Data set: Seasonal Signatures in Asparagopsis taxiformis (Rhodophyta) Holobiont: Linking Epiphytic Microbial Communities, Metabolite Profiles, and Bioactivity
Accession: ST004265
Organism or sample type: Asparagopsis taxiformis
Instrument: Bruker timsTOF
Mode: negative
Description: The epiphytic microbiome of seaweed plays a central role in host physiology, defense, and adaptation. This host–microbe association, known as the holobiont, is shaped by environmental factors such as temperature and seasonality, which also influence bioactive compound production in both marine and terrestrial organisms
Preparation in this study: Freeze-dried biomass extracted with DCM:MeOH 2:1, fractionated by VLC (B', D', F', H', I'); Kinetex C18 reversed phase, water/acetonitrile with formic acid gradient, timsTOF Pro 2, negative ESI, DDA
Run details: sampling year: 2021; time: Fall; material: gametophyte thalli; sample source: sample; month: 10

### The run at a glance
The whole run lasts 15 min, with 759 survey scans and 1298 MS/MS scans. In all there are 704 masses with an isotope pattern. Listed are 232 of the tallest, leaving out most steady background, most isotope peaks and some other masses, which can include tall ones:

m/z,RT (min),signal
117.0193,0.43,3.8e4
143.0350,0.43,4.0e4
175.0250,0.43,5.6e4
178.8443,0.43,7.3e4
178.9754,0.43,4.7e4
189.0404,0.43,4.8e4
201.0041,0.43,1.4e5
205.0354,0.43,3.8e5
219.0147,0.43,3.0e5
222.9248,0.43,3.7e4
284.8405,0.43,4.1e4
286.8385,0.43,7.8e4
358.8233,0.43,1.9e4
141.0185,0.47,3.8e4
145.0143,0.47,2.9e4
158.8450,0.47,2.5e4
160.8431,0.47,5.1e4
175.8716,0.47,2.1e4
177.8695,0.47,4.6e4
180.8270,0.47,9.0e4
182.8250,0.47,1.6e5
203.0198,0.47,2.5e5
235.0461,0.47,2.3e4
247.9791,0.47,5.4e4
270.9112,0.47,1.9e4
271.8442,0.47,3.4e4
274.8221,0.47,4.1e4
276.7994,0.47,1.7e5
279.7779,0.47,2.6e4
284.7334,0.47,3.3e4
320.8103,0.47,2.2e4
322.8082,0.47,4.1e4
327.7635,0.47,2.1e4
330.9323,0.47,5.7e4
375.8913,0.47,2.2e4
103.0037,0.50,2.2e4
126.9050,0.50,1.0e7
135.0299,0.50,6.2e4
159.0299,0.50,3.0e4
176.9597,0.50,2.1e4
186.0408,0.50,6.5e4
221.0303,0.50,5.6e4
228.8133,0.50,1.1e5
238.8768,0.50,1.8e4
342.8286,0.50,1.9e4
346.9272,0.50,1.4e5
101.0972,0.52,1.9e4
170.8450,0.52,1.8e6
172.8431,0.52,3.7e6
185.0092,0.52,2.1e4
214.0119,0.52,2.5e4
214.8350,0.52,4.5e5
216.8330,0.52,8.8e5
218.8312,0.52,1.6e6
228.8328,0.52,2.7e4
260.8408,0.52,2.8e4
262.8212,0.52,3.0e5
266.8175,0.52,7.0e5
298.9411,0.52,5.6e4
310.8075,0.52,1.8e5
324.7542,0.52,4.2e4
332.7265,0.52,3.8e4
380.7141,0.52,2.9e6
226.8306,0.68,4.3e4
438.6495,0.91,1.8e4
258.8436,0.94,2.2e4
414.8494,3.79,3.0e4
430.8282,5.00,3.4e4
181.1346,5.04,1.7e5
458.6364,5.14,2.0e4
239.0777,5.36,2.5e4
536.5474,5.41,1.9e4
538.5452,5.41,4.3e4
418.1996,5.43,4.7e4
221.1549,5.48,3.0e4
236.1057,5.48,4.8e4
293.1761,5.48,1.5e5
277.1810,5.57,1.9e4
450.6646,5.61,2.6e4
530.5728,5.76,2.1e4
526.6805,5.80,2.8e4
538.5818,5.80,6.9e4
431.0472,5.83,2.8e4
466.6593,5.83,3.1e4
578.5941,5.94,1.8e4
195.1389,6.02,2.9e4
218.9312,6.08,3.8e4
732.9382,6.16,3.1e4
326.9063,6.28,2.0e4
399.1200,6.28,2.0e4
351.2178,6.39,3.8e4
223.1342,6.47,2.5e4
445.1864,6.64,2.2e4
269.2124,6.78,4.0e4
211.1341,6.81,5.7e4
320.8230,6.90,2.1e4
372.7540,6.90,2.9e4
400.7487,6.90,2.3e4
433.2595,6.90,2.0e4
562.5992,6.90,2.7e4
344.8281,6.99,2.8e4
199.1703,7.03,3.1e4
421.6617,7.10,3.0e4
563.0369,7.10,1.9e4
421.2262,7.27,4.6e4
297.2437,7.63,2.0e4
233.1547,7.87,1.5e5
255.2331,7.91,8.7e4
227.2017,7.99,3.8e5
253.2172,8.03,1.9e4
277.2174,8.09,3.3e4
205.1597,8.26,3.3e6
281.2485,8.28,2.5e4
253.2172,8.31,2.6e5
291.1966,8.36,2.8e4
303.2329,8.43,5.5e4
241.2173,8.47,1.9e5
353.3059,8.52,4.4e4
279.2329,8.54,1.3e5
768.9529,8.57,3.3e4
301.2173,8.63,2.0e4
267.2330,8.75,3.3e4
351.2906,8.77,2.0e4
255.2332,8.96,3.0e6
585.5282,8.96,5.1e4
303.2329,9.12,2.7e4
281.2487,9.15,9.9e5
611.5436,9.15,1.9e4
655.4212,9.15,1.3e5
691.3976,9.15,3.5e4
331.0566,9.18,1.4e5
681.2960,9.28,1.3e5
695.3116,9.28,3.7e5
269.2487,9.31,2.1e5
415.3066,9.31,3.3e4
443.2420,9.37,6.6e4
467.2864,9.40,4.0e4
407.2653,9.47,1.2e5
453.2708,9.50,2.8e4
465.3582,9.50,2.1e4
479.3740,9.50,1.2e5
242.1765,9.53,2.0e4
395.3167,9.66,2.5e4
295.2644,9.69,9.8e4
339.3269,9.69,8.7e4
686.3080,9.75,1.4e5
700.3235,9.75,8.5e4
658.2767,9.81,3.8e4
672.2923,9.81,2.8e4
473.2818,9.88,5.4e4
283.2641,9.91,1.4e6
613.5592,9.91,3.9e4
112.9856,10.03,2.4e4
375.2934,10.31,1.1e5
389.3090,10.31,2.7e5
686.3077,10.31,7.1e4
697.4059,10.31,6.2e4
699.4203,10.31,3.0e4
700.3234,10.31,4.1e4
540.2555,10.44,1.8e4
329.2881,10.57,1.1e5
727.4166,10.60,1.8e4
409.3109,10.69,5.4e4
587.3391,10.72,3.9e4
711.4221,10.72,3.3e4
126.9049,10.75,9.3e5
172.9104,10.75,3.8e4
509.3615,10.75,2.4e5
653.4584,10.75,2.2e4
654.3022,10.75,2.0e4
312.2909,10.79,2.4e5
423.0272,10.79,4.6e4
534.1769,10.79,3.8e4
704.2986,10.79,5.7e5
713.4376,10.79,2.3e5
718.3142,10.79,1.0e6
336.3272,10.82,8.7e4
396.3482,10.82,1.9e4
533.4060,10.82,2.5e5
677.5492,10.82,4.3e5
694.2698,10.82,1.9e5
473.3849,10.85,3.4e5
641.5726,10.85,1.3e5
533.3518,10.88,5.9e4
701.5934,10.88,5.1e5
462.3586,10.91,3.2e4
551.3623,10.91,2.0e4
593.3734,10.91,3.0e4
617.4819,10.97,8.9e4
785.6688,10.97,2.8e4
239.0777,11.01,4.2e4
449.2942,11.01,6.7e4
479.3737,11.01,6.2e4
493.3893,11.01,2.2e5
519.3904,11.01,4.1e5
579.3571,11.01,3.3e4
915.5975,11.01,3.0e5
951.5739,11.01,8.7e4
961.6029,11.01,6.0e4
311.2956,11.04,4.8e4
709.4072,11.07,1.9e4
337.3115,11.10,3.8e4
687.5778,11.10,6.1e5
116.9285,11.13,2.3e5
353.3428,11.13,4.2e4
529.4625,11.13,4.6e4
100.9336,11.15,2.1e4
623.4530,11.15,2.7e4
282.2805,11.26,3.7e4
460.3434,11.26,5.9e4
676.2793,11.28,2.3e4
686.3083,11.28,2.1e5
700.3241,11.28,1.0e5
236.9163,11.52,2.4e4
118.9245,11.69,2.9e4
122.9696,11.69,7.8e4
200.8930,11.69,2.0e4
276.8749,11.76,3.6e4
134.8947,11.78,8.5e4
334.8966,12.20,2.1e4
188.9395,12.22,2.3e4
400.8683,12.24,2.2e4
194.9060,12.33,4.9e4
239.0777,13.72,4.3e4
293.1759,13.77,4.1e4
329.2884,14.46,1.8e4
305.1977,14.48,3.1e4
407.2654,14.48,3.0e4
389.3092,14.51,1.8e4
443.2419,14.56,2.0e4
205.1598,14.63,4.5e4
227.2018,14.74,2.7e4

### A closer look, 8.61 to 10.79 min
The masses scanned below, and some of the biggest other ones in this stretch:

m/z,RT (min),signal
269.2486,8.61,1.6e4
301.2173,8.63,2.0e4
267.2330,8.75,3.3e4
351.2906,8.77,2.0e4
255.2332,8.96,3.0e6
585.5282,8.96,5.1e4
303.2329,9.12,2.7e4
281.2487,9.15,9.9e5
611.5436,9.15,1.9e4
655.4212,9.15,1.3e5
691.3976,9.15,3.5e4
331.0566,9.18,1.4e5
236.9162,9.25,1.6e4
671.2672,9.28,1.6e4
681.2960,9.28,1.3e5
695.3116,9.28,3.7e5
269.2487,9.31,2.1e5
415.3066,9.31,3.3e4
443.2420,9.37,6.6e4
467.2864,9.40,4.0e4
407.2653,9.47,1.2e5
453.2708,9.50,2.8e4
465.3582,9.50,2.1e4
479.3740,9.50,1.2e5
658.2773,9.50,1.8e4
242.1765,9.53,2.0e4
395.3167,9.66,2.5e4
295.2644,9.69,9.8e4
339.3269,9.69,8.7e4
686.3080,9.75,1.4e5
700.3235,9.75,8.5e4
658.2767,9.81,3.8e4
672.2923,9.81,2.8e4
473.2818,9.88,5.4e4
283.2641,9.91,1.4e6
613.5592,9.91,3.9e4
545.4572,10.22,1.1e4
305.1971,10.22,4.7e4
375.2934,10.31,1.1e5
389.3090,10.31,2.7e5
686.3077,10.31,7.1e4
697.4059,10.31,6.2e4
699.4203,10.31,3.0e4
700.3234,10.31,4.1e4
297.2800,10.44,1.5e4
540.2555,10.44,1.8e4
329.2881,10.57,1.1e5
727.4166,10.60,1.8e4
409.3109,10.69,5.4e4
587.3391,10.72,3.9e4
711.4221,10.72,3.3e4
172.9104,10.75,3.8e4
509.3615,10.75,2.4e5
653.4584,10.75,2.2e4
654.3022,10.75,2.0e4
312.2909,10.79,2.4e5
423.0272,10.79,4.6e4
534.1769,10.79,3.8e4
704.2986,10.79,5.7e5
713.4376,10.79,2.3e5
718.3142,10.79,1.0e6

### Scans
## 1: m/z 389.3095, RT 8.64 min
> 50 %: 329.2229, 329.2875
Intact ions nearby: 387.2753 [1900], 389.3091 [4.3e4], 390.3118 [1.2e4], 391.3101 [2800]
Best ion formula, uncertain: C22H45O3S-. Another ion of the same compound would help confirm this. (p = 0.53).
Assigned peaks:
329.2875 C20H41OS-

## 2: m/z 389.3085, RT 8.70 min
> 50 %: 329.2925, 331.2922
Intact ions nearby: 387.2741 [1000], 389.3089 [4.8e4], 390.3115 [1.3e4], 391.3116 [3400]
Composition C25H41O3-; not identified further. A better scan would help confirm this. Much of the strong signal is not assigned to this ion.

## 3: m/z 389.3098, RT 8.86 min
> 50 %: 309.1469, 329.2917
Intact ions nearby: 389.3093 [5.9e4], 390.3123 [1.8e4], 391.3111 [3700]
Best ion formula, uncertain: C22H45O3S-. Another ion of the same compound would help confirm this. Much of the strong signal is not assigned to this ion.

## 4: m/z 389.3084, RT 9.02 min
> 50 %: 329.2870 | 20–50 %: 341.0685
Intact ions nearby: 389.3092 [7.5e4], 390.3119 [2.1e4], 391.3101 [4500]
Composition C25H41O3-; not identified further. A better scan would help confirm this.

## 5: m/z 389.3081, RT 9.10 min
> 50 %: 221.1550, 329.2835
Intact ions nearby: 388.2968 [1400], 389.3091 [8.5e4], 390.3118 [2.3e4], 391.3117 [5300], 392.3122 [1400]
Composition C25H41O3-; not identified further. A better scan would help confirm this.

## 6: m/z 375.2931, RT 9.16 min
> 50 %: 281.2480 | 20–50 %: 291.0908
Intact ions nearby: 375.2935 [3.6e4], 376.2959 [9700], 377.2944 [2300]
Best ion formula, uncertain: C21H43O3S-. Another ion of the same compound would help confirm this. (p = 0.63).
Assigned peaks:
281.2480 C18H33O2-

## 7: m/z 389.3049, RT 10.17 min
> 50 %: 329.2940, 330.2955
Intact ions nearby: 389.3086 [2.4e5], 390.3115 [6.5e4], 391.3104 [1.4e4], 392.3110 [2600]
Best ion formula, uncertain: C25H41O3-. A better scan would help confirm this. Much of the strong signal is not assigned to this ion.

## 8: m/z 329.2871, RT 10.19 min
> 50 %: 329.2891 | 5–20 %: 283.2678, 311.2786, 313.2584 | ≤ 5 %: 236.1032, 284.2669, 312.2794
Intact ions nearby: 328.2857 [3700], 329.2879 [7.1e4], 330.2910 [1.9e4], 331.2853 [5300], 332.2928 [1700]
Best ion formula, uncertain: C20H41OS-. A better scan would help confirm this. (p = 0.69).
Assigned peaks:
311.2786 C20H39S-
313.2584 C19H37OS-
329.2891 C20H41OS- precursor

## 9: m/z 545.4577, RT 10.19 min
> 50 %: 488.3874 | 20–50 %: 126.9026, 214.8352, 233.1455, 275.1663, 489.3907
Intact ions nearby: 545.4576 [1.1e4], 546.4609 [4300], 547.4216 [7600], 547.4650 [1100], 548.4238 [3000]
Best ion formula, uncertain: C35H61O4-.

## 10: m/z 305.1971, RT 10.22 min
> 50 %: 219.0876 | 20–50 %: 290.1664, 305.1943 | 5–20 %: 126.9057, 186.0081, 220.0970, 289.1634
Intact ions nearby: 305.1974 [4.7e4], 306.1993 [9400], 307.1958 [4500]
Best ion formula, uncertain: C15H29O6-. A better scan would help confirm this. (p = 0.79).
Assigned peaks:
219.0876 C9H15O6-
305.1943 C15H29O6- precursor

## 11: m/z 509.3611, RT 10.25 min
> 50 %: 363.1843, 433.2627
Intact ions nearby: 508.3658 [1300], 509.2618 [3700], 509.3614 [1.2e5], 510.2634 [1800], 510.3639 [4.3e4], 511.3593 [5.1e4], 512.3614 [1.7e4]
Best ion formula, uncertain: C27H54ClO6-. Another ion of the same compound would help confirm this. Much of the strong signal is not assigned to this ion.

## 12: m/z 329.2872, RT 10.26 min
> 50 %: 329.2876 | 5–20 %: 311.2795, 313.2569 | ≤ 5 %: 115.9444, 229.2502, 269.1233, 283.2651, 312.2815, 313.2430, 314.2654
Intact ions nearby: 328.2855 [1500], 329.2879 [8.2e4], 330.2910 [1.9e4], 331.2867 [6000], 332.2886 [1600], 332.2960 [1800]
Best ion formula, uncertain: C20H41OS-. A better scan would help confirm this.

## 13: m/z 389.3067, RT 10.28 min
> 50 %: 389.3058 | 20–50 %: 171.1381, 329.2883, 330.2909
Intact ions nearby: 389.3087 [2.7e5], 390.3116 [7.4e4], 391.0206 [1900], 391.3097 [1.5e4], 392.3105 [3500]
Composition C25H41O3-; not identified further. A better scan would help confirm this.

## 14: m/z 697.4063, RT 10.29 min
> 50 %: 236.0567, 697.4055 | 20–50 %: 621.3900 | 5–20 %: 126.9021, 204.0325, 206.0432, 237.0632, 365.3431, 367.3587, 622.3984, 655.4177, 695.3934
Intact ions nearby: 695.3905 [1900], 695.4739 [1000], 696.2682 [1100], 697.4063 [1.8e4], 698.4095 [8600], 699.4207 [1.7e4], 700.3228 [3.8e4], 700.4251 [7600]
Unknown.

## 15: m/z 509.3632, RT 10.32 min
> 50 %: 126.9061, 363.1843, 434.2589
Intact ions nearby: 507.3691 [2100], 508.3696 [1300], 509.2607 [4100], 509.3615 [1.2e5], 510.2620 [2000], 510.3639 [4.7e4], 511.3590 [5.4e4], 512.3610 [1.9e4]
Best ion formula, uncertain: C27H54ClO6-. Another ion of the same compound would help confirm this. Much of the strong signal is not assigned to this ion.

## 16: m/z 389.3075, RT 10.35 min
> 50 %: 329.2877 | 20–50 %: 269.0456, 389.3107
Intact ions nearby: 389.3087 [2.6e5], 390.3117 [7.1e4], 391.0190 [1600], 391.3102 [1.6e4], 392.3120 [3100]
Composition C25H41O3-; not identified further. A better scan would help confirm this.

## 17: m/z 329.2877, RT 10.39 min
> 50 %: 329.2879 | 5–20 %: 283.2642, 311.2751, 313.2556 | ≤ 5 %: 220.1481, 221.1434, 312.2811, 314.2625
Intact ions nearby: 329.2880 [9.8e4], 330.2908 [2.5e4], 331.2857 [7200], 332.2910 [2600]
Best ion formula, uncertain: C20H41OS-. A better scan would help confirm this.

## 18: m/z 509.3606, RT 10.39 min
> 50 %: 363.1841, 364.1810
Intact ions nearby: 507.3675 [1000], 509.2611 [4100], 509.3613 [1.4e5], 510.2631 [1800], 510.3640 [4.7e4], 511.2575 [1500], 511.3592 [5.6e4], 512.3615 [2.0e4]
Best ion formula, uncertain: C27H54ClO6-. Another ion of the same compound would help confirm this. Much of the strong signal is not assigned to this ion.

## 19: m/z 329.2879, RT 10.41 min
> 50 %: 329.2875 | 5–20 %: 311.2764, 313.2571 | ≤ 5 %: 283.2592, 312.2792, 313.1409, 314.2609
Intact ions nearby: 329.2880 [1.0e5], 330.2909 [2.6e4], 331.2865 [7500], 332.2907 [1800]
Best ion formula, uncertain: C20H41OS-. A better scan would help confirm this.

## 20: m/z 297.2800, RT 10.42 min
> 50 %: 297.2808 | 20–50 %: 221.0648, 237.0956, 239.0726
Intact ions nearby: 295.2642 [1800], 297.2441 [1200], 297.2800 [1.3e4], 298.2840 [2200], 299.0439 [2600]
Best ion formula, uncertain: C19H37O2-.

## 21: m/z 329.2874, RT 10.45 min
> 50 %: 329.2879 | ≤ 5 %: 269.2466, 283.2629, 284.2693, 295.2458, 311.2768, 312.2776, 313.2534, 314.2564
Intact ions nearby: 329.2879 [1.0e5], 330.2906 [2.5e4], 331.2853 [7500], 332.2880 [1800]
Best ion formula, uncertain: C20H41OS-. A better scan would help confirm this.

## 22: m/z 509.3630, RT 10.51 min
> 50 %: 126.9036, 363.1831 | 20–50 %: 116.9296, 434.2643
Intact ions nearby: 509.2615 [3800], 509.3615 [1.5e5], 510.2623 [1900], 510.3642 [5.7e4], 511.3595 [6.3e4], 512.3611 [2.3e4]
Best ion formula, uncertain: C33H49O4-. A better scan would help confirm this. Much of the strong signal is not assigned to this ion.

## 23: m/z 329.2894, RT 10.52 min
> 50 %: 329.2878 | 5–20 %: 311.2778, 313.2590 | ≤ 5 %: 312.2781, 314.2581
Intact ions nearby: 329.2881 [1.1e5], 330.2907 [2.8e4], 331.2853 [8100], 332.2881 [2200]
Best ion formula, uncertain: C19H38NO3-. What was isolated is the M+1 isotope of that ion.

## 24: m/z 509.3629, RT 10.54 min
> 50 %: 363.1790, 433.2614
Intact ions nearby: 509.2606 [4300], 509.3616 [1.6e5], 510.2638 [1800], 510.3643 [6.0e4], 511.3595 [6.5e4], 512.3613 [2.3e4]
Best ion formula, uncertain: C33H49O4-. A better scan would help confirm this. Much of the strong signal is not assigned to this ion.

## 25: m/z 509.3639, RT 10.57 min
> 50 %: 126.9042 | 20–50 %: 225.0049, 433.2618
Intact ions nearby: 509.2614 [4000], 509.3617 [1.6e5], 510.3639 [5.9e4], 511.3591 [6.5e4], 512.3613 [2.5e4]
Best ion formula, uncertain: C33H49O4-. A better scan would help confirm this. Much of the strong signal is not assigned to this ion.

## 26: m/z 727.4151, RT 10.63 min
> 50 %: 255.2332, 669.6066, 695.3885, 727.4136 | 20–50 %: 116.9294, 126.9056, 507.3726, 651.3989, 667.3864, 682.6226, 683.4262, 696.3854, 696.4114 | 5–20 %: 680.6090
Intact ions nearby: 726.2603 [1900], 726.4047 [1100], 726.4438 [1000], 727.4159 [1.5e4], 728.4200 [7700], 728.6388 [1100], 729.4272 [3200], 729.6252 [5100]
Losses from the precursor: CH4O to 695.3885, CO2 to 683.4262.

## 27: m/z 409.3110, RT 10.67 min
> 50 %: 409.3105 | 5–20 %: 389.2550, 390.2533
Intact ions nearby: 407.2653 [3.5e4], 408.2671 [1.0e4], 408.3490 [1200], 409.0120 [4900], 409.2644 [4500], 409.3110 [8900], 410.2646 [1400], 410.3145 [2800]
Composition C28H41O2-; not identified further. A better scan would help confirm this. The spectrum may be mixed.

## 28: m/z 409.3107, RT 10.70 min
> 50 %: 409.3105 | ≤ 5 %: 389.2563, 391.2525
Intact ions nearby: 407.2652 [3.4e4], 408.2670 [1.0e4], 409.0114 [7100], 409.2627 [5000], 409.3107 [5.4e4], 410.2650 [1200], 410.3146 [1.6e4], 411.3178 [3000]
Composition C28H41O2-; not identified further. A better scan would help confirm this.

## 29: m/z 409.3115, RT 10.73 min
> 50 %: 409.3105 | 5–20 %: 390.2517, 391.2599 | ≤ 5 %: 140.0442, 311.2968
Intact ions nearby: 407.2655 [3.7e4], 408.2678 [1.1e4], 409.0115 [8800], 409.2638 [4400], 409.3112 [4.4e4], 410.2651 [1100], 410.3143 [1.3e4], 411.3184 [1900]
Best ion formula, uncertain: C28H41O2-.

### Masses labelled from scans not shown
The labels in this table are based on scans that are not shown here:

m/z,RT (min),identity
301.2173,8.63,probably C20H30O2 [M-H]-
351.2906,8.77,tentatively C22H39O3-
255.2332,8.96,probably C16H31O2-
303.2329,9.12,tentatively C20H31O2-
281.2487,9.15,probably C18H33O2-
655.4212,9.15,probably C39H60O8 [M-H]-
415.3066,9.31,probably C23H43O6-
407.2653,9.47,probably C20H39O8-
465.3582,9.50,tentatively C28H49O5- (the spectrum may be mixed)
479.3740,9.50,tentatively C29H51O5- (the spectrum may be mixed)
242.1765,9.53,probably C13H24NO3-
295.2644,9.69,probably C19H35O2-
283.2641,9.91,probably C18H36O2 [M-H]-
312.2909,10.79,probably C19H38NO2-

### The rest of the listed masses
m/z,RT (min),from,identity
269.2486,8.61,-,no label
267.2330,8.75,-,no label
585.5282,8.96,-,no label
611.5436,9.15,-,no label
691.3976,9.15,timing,probably [M+Cl]- of the molecule that gives 655.4212 (C39H60O8)
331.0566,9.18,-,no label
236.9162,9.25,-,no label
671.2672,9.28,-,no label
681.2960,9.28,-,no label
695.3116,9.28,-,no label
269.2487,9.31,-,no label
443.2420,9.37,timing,probably [M+Cl]- of the molecule that gives 407.2653 (C20H40O8)
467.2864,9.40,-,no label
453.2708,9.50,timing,probably [M+HCOO]- of the molecule that gives 407.2653 (C20H40O8)
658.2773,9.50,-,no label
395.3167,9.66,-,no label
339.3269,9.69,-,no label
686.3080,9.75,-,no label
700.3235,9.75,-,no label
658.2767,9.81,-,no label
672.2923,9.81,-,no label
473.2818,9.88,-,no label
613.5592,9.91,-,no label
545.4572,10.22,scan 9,tentatively C35H61O4-
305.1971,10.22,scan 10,tentatively C15H29O6-
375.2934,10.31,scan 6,tentatively C21H43O3S-
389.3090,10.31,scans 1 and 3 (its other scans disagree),tentatively C22H45O3S-
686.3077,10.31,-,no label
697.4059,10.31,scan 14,no label
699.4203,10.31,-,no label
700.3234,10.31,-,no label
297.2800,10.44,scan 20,tentatively C19H37O2-
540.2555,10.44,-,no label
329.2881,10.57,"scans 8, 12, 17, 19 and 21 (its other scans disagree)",tentatively C20H41OS-
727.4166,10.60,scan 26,no label
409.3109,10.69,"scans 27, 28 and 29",probably C28H41O2- (the spectrum may be mixed)
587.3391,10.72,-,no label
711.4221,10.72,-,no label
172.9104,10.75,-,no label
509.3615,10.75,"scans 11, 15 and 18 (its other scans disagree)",tentatively C27H54ClO6- (the spectrum may be mixed)
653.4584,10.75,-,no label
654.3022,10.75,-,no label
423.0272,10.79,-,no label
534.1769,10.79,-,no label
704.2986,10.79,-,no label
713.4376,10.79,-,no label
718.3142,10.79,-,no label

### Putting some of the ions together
- At 9.15 min, 2 masses probably come from one molecule, C39H60O8: 655.4212 [M-H]- and 691.3976 [M+Cl]-.
- At 9.47 min, 3 masses probably come from one molecule, C20H40O8: 407.2653 [M-H]-, 453.2708 [M+HCOO]- and 443.2420 [M+Cl]-.